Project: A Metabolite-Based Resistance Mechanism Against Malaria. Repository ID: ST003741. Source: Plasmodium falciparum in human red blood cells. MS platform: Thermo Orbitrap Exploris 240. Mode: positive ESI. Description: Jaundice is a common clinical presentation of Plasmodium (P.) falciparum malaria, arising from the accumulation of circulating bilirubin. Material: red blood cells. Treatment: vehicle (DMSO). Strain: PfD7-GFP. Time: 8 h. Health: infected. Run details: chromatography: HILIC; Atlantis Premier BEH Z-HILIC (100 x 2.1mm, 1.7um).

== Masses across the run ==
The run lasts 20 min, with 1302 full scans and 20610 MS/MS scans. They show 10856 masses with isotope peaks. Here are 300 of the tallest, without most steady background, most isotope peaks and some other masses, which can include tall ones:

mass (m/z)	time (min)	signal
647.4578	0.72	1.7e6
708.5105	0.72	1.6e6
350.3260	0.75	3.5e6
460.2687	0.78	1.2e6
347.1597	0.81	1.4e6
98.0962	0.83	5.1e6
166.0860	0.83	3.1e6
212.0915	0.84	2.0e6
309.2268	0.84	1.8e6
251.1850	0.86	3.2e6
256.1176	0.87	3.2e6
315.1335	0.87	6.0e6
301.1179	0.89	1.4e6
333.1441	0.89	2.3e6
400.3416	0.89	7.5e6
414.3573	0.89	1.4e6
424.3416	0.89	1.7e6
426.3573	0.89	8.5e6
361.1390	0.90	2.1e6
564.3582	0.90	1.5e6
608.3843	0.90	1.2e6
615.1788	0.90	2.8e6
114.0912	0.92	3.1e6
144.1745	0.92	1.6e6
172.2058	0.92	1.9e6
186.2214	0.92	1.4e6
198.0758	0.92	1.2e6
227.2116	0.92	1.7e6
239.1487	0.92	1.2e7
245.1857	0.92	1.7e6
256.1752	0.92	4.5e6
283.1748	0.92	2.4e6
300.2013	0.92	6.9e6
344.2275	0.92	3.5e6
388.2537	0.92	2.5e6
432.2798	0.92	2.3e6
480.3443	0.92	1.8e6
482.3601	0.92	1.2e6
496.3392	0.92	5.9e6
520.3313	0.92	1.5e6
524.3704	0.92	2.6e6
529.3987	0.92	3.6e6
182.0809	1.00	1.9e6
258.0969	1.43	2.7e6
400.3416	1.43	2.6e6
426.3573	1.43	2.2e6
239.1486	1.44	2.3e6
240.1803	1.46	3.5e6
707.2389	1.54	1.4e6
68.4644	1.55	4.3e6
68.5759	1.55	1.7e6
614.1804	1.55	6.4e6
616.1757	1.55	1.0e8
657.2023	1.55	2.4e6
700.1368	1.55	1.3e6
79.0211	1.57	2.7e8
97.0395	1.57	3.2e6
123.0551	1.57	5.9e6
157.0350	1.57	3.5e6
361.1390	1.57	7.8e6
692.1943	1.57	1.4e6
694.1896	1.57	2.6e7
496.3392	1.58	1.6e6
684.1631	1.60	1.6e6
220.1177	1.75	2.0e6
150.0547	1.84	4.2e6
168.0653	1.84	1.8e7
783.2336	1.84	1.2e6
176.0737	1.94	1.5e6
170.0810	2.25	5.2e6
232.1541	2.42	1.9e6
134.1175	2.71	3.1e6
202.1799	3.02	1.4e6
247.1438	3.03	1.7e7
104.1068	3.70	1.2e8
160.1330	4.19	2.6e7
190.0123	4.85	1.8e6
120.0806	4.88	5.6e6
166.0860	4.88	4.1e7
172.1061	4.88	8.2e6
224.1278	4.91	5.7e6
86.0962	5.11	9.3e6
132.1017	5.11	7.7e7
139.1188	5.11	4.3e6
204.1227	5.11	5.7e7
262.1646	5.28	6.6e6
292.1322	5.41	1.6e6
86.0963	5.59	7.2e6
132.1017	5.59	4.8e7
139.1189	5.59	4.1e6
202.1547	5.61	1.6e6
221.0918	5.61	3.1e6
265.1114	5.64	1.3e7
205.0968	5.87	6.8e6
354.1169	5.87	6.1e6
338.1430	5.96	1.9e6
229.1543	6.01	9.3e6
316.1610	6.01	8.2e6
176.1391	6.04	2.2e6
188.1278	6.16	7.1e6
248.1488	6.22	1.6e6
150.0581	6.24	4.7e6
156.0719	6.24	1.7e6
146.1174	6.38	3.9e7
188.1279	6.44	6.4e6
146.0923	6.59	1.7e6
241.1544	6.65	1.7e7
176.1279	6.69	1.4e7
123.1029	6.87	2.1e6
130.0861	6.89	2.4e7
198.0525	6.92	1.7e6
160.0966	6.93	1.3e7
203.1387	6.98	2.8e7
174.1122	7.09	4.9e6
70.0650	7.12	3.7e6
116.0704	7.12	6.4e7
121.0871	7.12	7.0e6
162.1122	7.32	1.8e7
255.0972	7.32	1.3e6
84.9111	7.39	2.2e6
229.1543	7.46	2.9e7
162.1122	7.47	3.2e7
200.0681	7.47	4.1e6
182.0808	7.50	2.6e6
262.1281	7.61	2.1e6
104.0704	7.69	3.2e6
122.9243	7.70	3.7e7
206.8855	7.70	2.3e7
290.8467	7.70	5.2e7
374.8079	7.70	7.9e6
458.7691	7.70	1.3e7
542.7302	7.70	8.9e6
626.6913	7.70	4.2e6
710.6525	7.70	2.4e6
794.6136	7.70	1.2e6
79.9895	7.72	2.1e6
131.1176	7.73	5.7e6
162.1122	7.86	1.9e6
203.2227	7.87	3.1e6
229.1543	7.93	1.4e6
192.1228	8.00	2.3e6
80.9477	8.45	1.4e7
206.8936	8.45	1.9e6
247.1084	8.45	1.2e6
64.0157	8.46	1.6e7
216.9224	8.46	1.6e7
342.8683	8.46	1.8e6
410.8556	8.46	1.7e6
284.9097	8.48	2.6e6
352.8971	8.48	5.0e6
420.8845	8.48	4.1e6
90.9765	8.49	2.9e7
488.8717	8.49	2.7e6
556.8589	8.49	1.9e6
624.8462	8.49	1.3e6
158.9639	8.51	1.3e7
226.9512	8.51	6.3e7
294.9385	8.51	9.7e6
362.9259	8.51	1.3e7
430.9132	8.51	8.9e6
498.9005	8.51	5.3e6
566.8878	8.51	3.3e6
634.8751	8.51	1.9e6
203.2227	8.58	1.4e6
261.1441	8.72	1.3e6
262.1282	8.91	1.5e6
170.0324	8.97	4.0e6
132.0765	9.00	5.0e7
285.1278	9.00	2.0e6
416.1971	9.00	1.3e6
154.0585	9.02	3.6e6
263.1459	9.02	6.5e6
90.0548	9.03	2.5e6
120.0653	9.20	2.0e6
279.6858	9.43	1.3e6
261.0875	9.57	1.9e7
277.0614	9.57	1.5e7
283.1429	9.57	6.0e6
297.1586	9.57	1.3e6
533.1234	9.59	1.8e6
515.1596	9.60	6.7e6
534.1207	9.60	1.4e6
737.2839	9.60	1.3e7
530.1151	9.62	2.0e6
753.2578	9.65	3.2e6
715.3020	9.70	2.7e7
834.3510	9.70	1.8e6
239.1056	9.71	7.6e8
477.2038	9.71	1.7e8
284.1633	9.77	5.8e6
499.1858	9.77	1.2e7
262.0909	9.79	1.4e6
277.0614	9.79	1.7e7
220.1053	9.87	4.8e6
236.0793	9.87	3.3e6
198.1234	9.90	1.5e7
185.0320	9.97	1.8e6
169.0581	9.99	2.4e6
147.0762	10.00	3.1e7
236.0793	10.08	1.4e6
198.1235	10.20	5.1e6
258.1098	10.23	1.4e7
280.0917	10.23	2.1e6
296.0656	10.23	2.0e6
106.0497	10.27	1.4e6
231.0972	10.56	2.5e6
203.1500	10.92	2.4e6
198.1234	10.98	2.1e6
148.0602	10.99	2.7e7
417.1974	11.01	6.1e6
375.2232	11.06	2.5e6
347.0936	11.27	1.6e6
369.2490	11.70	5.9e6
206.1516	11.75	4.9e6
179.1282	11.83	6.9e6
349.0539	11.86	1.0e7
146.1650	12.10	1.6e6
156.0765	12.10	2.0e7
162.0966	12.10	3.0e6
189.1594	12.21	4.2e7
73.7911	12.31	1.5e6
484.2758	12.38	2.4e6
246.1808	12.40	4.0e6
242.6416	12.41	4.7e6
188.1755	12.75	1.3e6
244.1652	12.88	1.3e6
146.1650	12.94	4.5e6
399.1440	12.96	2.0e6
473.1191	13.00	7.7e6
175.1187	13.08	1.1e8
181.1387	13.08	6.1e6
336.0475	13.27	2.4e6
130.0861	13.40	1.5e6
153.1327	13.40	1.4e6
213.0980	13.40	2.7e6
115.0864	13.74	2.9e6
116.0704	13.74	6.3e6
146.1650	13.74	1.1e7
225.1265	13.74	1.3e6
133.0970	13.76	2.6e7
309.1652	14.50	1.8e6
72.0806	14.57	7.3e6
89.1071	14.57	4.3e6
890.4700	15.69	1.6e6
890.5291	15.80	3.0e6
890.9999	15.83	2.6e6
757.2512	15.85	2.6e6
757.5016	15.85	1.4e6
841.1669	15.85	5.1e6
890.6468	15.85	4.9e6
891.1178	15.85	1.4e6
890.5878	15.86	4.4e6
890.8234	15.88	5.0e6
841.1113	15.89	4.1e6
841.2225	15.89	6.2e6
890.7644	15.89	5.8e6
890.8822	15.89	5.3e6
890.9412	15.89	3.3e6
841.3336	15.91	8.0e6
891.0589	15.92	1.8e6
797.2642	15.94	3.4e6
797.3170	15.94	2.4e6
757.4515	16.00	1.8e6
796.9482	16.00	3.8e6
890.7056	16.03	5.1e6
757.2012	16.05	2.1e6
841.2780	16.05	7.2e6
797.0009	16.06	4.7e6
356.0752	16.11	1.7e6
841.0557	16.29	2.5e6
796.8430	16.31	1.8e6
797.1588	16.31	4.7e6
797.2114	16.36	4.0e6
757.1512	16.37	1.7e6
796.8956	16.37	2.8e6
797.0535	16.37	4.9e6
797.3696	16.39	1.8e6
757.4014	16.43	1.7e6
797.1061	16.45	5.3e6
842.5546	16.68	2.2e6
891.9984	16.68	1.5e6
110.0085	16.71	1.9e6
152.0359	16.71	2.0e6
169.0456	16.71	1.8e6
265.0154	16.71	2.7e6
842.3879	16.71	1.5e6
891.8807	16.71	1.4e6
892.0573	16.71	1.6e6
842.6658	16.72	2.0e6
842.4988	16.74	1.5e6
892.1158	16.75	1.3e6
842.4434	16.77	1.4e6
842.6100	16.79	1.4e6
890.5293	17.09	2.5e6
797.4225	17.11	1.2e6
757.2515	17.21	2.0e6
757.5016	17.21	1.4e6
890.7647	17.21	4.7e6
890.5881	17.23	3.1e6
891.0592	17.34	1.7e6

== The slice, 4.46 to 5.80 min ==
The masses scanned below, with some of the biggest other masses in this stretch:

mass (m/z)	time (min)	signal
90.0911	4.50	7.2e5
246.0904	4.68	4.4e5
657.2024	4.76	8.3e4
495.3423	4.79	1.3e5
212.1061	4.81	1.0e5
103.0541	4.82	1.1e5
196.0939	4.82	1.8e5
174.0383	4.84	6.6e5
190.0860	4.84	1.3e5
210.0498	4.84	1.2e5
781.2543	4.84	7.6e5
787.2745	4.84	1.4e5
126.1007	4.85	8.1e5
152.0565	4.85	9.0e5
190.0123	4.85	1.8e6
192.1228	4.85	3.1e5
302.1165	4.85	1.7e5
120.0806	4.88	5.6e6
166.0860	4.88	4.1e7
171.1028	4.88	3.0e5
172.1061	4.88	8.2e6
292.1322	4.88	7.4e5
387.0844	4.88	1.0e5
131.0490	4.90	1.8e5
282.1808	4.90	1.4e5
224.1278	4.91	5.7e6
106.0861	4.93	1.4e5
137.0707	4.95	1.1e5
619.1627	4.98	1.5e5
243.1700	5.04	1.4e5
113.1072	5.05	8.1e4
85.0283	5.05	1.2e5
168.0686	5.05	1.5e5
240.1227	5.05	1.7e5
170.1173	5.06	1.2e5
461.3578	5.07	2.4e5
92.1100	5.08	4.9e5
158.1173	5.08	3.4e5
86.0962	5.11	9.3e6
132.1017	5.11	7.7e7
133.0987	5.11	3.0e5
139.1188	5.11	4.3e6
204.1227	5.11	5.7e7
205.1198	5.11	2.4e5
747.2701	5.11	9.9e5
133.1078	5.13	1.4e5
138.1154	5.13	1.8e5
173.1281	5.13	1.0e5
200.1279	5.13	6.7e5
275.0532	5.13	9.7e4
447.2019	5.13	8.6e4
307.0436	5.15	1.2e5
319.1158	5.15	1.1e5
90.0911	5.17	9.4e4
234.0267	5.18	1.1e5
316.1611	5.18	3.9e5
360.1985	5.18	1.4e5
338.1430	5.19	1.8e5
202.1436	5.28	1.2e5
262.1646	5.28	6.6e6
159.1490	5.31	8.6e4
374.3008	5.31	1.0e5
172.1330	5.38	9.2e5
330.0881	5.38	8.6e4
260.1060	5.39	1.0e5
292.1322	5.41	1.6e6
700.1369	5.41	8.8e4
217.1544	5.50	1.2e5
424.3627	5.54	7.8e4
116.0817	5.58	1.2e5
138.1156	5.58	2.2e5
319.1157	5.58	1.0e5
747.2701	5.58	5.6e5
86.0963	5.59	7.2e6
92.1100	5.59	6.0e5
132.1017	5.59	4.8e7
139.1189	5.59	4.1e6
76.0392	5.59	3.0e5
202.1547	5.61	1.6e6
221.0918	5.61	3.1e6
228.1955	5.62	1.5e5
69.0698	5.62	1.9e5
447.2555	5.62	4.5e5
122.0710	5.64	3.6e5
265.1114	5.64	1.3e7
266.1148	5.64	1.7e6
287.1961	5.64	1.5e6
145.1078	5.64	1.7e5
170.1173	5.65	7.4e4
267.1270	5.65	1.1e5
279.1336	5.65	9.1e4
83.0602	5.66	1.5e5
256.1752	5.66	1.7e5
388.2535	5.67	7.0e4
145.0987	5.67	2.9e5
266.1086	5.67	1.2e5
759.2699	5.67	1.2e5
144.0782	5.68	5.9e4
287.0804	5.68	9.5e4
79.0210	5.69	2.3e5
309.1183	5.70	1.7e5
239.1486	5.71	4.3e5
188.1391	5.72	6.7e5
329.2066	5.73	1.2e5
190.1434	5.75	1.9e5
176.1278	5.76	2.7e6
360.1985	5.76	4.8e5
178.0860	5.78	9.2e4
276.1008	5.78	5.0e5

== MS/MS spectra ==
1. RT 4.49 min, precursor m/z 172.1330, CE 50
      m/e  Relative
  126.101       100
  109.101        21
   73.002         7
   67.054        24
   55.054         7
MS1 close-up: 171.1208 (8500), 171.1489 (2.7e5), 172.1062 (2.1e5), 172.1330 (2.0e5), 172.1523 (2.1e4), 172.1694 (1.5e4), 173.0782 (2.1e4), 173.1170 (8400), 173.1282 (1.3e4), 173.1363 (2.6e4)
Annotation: Ion formula probably C9H18NO2+. Some main peaks are unassigned, so the spectrum may be mixed. The spectrum may be mixed.

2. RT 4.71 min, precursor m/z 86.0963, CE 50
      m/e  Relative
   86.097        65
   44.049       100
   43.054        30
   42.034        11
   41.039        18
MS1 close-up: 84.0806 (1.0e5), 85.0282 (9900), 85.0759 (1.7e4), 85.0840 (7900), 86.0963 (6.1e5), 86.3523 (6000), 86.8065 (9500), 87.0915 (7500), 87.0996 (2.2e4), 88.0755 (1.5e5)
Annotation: Ion formula C5H12N+; adduct and structure open. May be an in-source fragment.
Fragment ions: 41.039 C3H5+ loss of C2H7N | 42.034 C2H4N+ loss of C3H8 | 43.054 C3H7+ loss of C2H5N | 44.049 C2H6N+ loss of C3H6 | 86.097 precursor

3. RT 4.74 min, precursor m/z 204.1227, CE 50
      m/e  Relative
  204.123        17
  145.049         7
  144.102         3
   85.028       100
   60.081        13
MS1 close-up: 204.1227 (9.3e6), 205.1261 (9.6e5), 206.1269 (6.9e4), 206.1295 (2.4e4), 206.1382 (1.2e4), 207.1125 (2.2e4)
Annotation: Ion formula C9H18NO4+; adduct and structure open.
Fragment ions: 60.081 C3H10N+ | 85.028 C4H5O2+ | 145.049 C6H9O4+ loss of C3H9N | 204.123 precursor

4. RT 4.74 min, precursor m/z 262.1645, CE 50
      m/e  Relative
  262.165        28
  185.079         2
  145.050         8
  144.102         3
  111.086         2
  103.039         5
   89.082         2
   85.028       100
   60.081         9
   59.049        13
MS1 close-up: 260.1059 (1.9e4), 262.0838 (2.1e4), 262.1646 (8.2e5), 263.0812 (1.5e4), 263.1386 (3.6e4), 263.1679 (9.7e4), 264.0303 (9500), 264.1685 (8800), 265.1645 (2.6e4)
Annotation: [M+H]+ of CAR 5:0;O, C12H23NO5 (rule-based lipid annotation).
Fragment ions: 59.049 C3H7O+ | 60.081 C3H10N+ | 85.028 C4H5O2+ | 103.039 C4H7O3+ | 145.050 C6H9O4+ | 262.165 precursor

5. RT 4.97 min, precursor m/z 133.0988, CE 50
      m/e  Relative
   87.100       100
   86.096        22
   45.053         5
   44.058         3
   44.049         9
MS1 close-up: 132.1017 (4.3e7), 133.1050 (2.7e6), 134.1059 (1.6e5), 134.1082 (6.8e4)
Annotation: Fragments with one fitting formula: 86.096 C5H12N+, 44.049 C2H6N+. Often a marker: 86.096 (leucine or isoleucine immonium); isomers are possible. No formula scored well. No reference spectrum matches. The spectrum may be mixed.

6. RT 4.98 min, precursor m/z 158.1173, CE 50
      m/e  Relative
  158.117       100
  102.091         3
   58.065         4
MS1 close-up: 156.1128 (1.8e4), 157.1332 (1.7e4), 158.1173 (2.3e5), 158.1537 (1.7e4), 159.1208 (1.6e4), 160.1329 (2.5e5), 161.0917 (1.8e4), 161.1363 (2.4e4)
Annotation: Ion formula C8H16NO2+; adduct and structure open. A better scan would help confirm this.
Fragment ions: 58.065 C3H8N+ | 102.091 C5H12NO+ loss of C3H4O | 158.117 precursor

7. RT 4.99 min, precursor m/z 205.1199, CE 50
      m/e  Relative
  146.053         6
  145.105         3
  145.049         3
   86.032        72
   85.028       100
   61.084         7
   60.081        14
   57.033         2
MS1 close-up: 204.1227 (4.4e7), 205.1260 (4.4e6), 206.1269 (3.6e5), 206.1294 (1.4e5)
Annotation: Fragments with one fitting formula: 85.028 C4H5O2+, 60.081 C3H10N+. Often a marker: 85.028 (the acylcarnitine marker); isomers are possible. No formula scored well. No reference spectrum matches. The spectrum may be mixed.

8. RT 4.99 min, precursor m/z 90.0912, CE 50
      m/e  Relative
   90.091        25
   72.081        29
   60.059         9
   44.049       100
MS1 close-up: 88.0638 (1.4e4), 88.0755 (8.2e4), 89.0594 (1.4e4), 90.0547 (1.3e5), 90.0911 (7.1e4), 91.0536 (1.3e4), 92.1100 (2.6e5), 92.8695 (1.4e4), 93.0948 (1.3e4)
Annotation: Ion C4H12NO+, likely [M+H]+ of C4H11NO; structure open. The spectrum may be mixed.
Possible structures for C4H11NO [M+H]+ (probability): Dimethylethanolamine, CN(C)CCO 0.41 | 2-(ethylamino)ethanol, CCNCCO 0.09 | propan-2-yloxymethanamine, CC(C)OCN 0.03 | something else 0.47
Fragment ions: 44.049 C2H6N+ loss of C2H6O | 72.081 C4H10N+ loss of H2O | 90.091 precursor

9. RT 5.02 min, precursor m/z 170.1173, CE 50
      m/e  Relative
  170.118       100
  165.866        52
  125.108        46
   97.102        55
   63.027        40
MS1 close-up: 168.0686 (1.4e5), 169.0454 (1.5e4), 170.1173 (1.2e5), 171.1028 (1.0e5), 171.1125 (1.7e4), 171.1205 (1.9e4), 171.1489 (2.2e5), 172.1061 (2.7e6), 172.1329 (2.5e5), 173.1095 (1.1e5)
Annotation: Ion formula C9H16NO2+; adduct and structure open.

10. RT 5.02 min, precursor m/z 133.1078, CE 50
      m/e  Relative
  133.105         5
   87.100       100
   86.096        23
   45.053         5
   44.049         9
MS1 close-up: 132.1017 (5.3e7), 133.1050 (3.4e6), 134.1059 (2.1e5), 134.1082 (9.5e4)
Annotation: Fragments with one fitting formula: 86.096 C5H12N+, 44.049 C2H6N+. Often a marker: 86.096 (leucine or isoleucine immonium); isomers are possible. No formula scored well. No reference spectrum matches.

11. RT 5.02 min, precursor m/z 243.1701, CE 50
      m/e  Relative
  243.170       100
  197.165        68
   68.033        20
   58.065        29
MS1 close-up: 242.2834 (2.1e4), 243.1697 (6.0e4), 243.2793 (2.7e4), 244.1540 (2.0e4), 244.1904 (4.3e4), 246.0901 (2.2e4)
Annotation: Ion C12H23N2O3+, likely [M+H]+ of C12H22N2O3; structure open. Class: Carboxylic acids and derivatives.
Fragment ions: 58.065 C3H8N+ | 197.165 C11H21N2O+ loss of CH2O2 | 243.170 precursor

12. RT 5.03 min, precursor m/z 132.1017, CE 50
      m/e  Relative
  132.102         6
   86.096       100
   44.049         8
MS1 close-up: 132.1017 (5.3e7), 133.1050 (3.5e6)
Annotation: [M+H]+ of C6H13NO2; probably Leucine, CC(C)CC(N)C(=O)O or a near isomer.
Possible structures for C6H13NO2 [M+H]+ (probability): Leucine, CC(C)CC(N)C(=O)O 0.41 | something else 0.59
Fragment ions: 44.049 C2H6N+ loss of C4H8O2 | 86.096 C5H12N+ loss of CH2O2 | 132.102 precursor

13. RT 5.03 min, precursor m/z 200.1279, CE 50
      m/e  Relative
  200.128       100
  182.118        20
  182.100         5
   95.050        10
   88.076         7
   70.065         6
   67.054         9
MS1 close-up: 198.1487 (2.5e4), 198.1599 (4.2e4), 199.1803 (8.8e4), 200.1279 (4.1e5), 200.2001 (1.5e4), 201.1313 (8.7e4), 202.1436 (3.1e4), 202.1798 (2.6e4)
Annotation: Ion C10H18NO3+, likely [M+H]+ of C10H17NO3; structure open.
Possible structures for C10H17NO3 [M+H]+ (probability): 2-(3-hydroxypyrrolidin-1-yl)cyclopentane-1-carboxylic acid, O=C(O)C1CCCC1N1CCC(O)C1 0.22 | 2-morpholin-4-ylcyclopentane-1-carboxylic acid, O=C(O)C1CCCC1N1CCOCC1 0.07 | something else 0.71
Fragment ions: 67.054 C5H7+ | 70.065 C4H8N+ | 88.076 C4H10NO+ | 95.050 C6H7O+ | 182.118 C10H16NO2+ loss of H2O | 200.128 precursor

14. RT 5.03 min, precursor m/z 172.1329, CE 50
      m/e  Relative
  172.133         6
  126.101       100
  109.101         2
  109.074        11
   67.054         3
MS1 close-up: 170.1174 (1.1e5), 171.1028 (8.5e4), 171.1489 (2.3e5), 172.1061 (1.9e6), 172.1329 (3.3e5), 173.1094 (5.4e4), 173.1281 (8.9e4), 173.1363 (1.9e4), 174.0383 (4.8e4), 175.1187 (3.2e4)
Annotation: Ion formula C9H18NO2+; adduct and structure open. A better scan would help confirm this. Some main peaks are unassigned, so the spectrum may be mixed. The spectrum may be mixed.

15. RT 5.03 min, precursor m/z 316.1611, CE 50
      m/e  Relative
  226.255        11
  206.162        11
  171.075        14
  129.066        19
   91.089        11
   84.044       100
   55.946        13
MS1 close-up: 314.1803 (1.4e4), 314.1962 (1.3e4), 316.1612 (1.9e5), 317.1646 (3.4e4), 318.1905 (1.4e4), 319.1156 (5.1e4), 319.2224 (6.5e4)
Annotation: [M+H]+ of C12H21N5O5; a weak lead is N2-Acetyl-glutaminyl-glutamamide, CC(=O)NC(CCC(N)=O)C(=O)NC(CCC(N)=O)C(N)=O or something close to it.
Possible structures for C12H21N5O5 [M+H]+ (probability): N2-Acetyl-glutaminyl-glutamamide, CC(=O)NC(CCC(N)=O)C(=O)NC(CCC(N)=O)C(N)=O 0.29 | something else 0.71
Fragment ions: 84.044 C4H6NO+ | 129.066 C5H9N2O2+ | 171.075 C7H11N2O3+

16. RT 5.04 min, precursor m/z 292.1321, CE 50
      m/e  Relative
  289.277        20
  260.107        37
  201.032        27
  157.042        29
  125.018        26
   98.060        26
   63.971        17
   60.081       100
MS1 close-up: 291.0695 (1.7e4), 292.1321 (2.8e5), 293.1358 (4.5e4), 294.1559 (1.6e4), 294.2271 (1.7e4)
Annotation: Losses from the precursor: CH4O to 260.107. Fragments with one fitting formula: 98.060 C5H8NO+, 60.081 C3H10N+. Tentative formulas, best first: C11H22N3O4S+, score 0.46; C19H18NO2+, score 0.12. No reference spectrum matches.

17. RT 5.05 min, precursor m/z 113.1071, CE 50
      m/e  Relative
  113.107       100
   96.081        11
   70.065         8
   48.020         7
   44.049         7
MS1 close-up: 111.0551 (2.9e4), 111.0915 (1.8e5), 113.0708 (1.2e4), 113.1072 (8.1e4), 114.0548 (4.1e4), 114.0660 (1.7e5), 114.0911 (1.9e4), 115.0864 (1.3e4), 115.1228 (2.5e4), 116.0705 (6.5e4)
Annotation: Ion C6H13N2+, likely [M+H]+ of C6H12N2; structure open.
Fragment ions: 44.049 C2H6N+ loss of C4H7N | 70.065 C4H8N+ loss of C2H5N | 96.081 C6H10N+ loss of NH3 | 113.107 precursor

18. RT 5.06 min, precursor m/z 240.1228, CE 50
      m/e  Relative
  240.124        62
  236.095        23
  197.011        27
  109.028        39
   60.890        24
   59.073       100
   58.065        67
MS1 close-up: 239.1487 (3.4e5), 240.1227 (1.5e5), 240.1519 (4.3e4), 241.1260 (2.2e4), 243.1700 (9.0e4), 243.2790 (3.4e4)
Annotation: Ion formula C12H18NO4+; adduct and structure open.
Fragment ions: 58.065 C3H8N+ | 109.028 C6H5O2+ | 240.124 precursor

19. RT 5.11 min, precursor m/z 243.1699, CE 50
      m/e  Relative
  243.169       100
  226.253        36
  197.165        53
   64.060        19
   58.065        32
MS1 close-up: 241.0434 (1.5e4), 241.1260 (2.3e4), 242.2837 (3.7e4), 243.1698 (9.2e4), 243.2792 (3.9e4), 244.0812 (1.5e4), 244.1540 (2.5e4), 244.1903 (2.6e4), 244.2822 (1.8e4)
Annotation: Ion formula C12H23N2O3+; adduct and structure open.
Fragment ions: 58.065 C3H8N+ | 197.165 C11H21N2O+ loss of CH2O2 | 243.169 precursor

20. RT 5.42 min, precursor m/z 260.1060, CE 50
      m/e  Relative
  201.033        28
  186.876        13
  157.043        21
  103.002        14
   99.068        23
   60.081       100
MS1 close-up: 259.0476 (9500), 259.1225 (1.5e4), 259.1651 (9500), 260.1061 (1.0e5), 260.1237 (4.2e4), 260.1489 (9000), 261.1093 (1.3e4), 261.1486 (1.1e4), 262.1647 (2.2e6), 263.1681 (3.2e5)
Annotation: Ion formula probably C10H18N3O3S+.
Fragment ions: 60.081 C3H10N+ | 157.043 C6H9N2OS+ | 201.033 C7H9N2O3S+ loss of C3H9N

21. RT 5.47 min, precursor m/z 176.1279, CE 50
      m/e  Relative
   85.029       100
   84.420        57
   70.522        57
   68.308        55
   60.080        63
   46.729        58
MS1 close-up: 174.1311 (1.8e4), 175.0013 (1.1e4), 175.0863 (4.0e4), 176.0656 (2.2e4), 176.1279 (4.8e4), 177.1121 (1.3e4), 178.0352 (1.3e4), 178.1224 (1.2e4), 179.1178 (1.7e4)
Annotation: Ion C8H18NO3+, likely [M+H]+ of C8H17NO3; structure open. Some main peaks are unassigned, so the spectrum may be mixed.

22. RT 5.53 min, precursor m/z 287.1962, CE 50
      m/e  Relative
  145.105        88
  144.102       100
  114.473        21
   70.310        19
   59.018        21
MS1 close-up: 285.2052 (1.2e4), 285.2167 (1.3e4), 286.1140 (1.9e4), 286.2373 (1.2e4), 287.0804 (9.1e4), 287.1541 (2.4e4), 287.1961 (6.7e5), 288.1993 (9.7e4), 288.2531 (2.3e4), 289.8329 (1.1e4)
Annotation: Ion formula probably C14H27N2O4+. Some main peaks are unassigned, so the spectrum may be mixed.

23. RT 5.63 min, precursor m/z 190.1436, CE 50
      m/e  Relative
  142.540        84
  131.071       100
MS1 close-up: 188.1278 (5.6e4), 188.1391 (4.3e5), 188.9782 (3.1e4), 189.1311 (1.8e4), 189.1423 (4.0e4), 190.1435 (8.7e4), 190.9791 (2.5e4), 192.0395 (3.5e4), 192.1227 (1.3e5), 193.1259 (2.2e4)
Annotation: Ion formula C9H20NO3+; adduct and structure open. A better scan would help confirm this.
Fragment ions: 131.071 C6H11O3+ loss of C3H9N

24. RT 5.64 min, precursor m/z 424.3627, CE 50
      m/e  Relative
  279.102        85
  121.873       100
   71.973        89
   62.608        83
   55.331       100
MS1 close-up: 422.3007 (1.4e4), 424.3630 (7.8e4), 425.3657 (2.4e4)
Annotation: Ion formula probably C22H50NO6+. A better scan would help confirm this. Some main peaks are unassigned, so the spectrum may be mixed.

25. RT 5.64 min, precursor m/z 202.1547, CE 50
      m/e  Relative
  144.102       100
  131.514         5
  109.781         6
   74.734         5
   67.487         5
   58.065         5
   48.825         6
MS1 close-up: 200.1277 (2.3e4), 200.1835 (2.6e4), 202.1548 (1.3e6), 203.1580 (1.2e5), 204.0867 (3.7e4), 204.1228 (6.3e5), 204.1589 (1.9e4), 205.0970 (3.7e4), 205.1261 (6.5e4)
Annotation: Ion formula C9H20N3O2+; adduct and structure open.
Fragment ions: 58.065 C3H8N+ | 144.102 C7H14NO2+ loss of C2H6N2

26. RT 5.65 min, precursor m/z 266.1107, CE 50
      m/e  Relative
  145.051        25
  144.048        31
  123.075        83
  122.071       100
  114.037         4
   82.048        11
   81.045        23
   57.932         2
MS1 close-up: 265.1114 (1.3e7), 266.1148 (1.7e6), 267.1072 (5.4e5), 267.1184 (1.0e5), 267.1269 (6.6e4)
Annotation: Fragments with one fitting formula: 145.051 C7H5N4+, 122.071 C6H8N3+, 81.045 C4H5N2+. No formula scored well. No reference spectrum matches. The spectrum may be mixed.

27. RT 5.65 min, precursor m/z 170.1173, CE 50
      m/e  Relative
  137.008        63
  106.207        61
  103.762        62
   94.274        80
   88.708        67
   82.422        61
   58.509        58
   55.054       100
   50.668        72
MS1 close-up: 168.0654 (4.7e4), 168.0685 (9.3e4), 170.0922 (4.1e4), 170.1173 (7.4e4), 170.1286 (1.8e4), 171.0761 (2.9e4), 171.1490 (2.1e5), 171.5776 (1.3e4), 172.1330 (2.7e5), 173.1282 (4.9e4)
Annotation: Ion formula C9H16NO2+; adduct and structure open. A better scan would help confirm this. Some main peaks are unassigned, so the spectrum may be mixed.

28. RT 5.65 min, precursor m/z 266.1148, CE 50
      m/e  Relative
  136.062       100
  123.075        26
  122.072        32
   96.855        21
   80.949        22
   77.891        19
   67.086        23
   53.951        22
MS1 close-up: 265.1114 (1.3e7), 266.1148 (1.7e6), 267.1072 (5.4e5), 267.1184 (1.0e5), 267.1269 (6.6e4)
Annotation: Ion formula C12H17N4OS+; adduct and structure open. What was isolated is the M+1 isotope of that ion.

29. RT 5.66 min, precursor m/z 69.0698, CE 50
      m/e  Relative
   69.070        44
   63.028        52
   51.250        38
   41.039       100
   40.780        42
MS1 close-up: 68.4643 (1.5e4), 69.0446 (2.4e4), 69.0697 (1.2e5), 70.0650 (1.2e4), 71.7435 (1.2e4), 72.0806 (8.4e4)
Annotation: Ion formula C5H9+; adduct and structure open. A better scan would help confirm this.

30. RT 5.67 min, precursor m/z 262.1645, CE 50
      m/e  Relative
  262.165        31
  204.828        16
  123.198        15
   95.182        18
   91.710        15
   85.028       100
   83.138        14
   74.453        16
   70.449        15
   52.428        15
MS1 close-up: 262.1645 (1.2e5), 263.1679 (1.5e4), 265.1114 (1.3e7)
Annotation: Ion formula probably C12H24NO5+. A better scan would help confirm this.

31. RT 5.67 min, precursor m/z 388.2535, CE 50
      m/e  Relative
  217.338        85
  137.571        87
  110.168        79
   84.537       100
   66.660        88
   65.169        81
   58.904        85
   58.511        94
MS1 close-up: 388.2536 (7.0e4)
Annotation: Ion formula probably C16H38NO9+. A better scan would help confirm this. Some main peaks are unassigned, so the spectrum may be mixed.

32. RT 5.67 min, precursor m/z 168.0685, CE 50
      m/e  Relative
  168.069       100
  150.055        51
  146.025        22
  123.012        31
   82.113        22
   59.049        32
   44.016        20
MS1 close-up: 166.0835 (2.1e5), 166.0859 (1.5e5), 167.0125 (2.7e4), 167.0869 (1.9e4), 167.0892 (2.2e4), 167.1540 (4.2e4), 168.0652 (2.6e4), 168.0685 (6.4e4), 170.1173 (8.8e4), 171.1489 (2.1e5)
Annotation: Ion formula C5H14NO3S+; adduct and structure open. A better scan would help confirm this.

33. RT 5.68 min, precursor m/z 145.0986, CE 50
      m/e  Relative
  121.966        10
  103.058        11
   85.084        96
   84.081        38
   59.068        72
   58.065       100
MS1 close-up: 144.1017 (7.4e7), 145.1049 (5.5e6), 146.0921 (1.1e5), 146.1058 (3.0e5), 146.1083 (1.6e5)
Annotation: Fragments with one fitting formula: 84.081 C5H10N+, 58.065 C3H8N+. Often a marker: 84.081 (lysine or pipecolate immonium); isomers are possible. No formula scored well. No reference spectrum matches. The spectrum may be mixed.

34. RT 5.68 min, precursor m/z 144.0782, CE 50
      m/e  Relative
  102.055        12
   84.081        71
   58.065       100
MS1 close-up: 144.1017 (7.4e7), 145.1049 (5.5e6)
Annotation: Ion formula probably C8H11NNa+. Another ion of the same compound would help confirm this. The spectrum may be mixed.
Fragment ions: 58.065 C3H8N+ loss of C5H3Na | 84.081 C5H10N+ loss of C3HNa

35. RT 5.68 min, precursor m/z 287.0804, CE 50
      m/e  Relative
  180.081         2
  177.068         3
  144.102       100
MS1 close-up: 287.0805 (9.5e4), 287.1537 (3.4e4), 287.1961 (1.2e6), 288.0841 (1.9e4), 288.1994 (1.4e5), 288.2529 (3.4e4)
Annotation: Ion formula probably C9H21O6P2+. A better scan would help confirm this. Some main peaks are unassigned, so the spectrum may be mixed. The spectrum may be mixed.

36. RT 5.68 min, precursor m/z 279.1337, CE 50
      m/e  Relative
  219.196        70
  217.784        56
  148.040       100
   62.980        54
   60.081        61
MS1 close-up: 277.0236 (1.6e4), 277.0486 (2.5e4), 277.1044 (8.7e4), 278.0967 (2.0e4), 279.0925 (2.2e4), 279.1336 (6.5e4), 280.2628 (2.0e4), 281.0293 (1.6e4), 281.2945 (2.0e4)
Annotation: Ion formula probably C14H19N2O4+. A better scan would help confirm this.

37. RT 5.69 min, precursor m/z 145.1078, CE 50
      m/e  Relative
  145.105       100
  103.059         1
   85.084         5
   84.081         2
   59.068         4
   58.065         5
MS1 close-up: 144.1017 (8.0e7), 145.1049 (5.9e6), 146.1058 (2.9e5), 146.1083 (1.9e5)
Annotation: Fragments with one fitting formula: 84.081 C5H10N+, 58.065 C3H8N+. Often a marker: 84.081 (lysine or pipecolate immonium); isomers are possible. No formula scored well. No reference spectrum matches.

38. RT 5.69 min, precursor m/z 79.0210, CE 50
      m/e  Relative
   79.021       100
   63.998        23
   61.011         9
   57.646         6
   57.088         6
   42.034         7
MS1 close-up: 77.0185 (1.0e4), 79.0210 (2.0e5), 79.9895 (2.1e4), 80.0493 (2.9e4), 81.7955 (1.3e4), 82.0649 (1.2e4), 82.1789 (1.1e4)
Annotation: Likely Dimethyl sulfoxide, C[S+](C)[O-] (C2H6OS, [M+H]+).
Possible structures for C2H6OS [M+H]+ (probability): Dimethyl sulfoxide, C[S+](C)[O-] 0.87 | something else 0.13
Fragment ions: 61.011 C2H5S+ loss of H2O | 79.021 precursor

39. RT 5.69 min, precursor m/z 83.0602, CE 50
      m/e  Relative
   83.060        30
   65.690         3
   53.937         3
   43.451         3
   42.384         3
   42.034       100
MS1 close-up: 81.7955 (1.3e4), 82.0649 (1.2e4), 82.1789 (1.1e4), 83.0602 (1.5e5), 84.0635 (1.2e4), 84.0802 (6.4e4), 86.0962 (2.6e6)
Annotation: Ion formula C4H7N2+; adduct and structure open. A better scan would help confirm this.
Fragment ions: 42.034 C2H4N+ loss of C2H3N | 83.060 precursor

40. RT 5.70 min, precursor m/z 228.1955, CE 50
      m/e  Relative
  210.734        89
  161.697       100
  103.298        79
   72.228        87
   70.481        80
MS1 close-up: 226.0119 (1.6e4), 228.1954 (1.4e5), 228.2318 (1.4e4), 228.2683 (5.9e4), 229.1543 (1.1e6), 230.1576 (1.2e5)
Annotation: Ion formula C13H26NO2+; adduct and structure open. A better scan would help confirm this. Some main peaks are unassigned, so the spectrum may be mixed.

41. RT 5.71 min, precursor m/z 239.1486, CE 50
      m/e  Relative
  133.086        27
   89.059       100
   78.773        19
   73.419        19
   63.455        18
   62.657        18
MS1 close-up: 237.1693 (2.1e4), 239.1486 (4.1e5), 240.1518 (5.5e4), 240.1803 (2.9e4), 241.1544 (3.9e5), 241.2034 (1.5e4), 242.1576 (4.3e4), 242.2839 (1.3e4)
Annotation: Ion formula C10H23O6+; adduct and structure open. A better scan would help confirm this.
Possible structures for C10H22O6 [M+H]+ (probability): pentaethylene glycol, OCCOCCOCCOCCOCCO 0.27 | something else 0.73
Fragment ions: 89.059 C4H9O2+ | 133.086 C6H13O3+

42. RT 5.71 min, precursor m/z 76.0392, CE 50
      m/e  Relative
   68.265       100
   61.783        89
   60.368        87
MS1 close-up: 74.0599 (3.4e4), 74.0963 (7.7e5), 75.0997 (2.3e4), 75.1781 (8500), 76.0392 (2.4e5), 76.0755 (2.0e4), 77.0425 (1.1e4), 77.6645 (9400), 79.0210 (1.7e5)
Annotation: Ion formula C2H6NO2+; adduct and structure open. A better scan would help confirm this. Some main peaks are unassigned, so the spectrum may be mixed.

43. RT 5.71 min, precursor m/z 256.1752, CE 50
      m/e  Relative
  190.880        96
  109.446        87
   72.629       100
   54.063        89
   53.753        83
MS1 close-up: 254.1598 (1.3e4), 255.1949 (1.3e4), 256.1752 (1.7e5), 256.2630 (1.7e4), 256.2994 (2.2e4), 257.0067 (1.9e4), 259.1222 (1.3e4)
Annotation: Ion formula probably C10H26NO6+. Another ion of the same compound would help confirm this. Some main peaks are unassigned, so the spectrum may be mixed.

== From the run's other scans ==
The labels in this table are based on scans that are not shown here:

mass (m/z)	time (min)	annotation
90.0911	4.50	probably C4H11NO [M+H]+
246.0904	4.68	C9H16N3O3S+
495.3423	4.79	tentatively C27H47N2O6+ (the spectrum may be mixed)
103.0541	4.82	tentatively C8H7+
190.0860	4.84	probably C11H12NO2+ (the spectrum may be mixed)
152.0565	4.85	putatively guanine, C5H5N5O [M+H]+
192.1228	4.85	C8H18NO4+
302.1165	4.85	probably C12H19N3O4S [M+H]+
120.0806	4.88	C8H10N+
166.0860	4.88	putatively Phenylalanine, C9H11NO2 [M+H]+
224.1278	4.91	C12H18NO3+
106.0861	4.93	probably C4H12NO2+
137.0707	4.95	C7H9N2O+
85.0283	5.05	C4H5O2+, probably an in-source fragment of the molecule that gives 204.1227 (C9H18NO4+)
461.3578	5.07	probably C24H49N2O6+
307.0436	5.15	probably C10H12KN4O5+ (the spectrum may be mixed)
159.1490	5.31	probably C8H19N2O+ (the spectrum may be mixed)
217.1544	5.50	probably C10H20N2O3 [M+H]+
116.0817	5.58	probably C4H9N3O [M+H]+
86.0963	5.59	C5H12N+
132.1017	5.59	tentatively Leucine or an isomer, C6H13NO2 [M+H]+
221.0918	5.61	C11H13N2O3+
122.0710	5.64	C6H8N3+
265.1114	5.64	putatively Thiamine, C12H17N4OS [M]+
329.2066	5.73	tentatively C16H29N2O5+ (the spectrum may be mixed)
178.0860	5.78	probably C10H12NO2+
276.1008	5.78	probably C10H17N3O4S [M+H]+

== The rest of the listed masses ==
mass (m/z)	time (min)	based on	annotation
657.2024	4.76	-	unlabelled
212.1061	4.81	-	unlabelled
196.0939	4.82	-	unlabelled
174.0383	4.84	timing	probably [M+Na]+ of the molecule that gives 152.0565 (putatively guanine)
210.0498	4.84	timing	probably [M+2Na-H]+ of the molecule that gives 166.0860 (putatively Phenylalanine)
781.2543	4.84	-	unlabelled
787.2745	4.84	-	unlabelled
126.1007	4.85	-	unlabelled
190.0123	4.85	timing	probably [M+K]+ of the molecule that gives 152.0565 (putatively guanine)
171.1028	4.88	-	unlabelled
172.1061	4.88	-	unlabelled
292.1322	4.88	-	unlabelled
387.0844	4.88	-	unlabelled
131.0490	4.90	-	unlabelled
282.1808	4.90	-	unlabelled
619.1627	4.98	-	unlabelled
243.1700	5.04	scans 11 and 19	probably C12H22N2O3 [M+H]+
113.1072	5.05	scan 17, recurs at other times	probably C6H12N2 [M+H]+ (perhaps background, or a peak's tail)
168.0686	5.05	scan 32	probably C5H14NO3S+
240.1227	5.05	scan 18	C12H18NO4+
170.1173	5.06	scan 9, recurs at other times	probably C9H16NO2+ (perhaps background, or a peak's tail)
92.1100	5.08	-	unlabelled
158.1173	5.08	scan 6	probably C8H16NO2+
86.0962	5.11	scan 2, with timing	C5H12N+, probably an in-source fragment of the molecule that gives 132.1017 (likely Leucine or an isomer)
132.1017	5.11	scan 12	likely Leucine or an isomer, C6H13NO2 [M+H]+
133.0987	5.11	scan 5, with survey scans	probably an isotope peak of 132.1017
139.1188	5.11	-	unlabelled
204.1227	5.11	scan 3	C9H18NO4+
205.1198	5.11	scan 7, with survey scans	probably an isotope peak of 204.1227
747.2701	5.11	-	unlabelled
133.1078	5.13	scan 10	unlabelled
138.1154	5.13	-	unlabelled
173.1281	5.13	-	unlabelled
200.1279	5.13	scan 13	probably C10H17NO3 [M+H]+
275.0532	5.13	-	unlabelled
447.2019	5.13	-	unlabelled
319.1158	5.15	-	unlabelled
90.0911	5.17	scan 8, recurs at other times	probably C4H11NO [M+H]+ (the spectrum may be mixed) (perhaps background, or a peak's tail)
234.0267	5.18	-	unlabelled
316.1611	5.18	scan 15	tentatively N2-Acetyl-glutaminyl-glutamamide or an isomer, C12H21N5O5 [M+H]+
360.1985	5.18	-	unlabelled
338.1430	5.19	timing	probably [M+Na]+ of the molecule that gives 316.1611 (tentatively N2-Acetyl-glutaminyl-glutamamide or an isomer)
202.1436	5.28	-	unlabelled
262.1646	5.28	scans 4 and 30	CAR 5:0;O, C12H23NO5 [M+H]+
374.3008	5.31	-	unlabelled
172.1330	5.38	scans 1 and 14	tentatively C9H18NO2+ (the spectrum may be mixed)
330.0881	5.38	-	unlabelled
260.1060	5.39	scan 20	tentatively C10H18N3O3S+
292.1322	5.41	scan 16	unlabelled
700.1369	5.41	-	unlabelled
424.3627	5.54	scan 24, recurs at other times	tentatively C22H50NO6+ (the spectrum may be mixed) (perhaps background, or a peak's tail)
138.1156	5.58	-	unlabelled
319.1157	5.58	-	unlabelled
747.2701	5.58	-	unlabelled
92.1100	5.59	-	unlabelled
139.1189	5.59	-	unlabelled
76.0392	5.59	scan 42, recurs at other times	probably C2H6NO2+ (the spectrum may be mixed) (perhaps background, or a peak's tail)
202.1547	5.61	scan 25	C9H20N3O2+
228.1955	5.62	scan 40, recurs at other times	probably C13H26NO2+ (the spectrum may be mixed) (perhaps background, or a peak's tail)
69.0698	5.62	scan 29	probably C5H9+
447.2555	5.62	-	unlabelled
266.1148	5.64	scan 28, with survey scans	probably an isotope peak of 265.1114
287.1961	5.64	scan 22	tentatively C14H27N2O4+ (the spectrum may be mixed)
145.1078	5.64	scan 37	unlabelled
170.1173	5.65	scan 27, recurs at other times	probably C9H16NO2+ (the spectrum may be mixed) (perhaps background, or a peak's tail)
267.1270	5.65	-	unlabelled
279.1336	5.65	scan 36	tentatively C14H19N2O4+
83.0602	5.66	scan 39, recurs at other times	probably C4H7N2+ (perhaps background, or a peak's tail)
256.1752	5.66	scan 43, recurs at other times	tentatively C10H26NO6+ (the spectrum may be mixed) (perhaps background, or a peak's tail)
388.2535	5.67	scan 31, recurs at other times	tentatively C16H38NO9+ (the spectrum may be mixed) (perhaps background, or a peak's tail)
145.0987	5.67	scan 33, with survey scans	probably an isotope peak of 144.1017
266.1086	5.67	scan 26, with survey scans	probably an isotope peak of 265.1114
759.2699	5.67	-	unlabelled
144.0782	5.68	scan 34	tentatively C8H11NNa+ (the spectrum may be mixed)
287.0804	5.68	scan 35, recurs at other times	tentatively C9H21O6P2+ (the spectrum may be mixed) (perhaps background, or a peak's tail)
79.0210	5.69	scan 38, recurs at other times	likely Dimethyl sulfoxide, C2H6OS [M+H]+, usually a lab contaminant (perhaps background, or a peak's tail)
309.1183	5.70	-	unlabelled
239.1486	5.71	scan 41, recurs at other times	probably C10H23O6+ (perhaps background, or a peak's tail)
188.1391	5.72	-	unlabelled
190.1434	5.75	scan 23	probably C9H20NO3+
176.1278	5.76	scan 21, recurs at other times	probably C8H17NO3 [M+H]+ (the spectrum may be mixed) (perhaps background, or a peak's tail)
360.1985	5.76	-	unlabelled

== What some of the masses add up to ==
- At 4.85 min, 3 masses probably come from one molecule, putatively guanine (C5H5N5O): 152.0565 [M+H]+, 174.0383 [M+Na]+ and 190.0123 [M+K]+.
- At 4.88 min, 2 masses probably come from one molecule, putatively Phenylalanine (C9H11NO2): 166.0860 [M+H]+ and 210.0498 [M+2Na-H]+.
- At 5.11 min, 2 masses probably come from one molecule, likely Leucine or an isomer (C6H13NO2): 132.1017 [M+H]+ and 86.0962 fragment.
- At 5.18 min, 2 masses probably come from one molecule, tentatively N2-Acetyl-glutaminyl-glutamamide or an isomer (C12H21N5O5): 316.1611 [M+H]+ and 338.1430 [M+Na]+.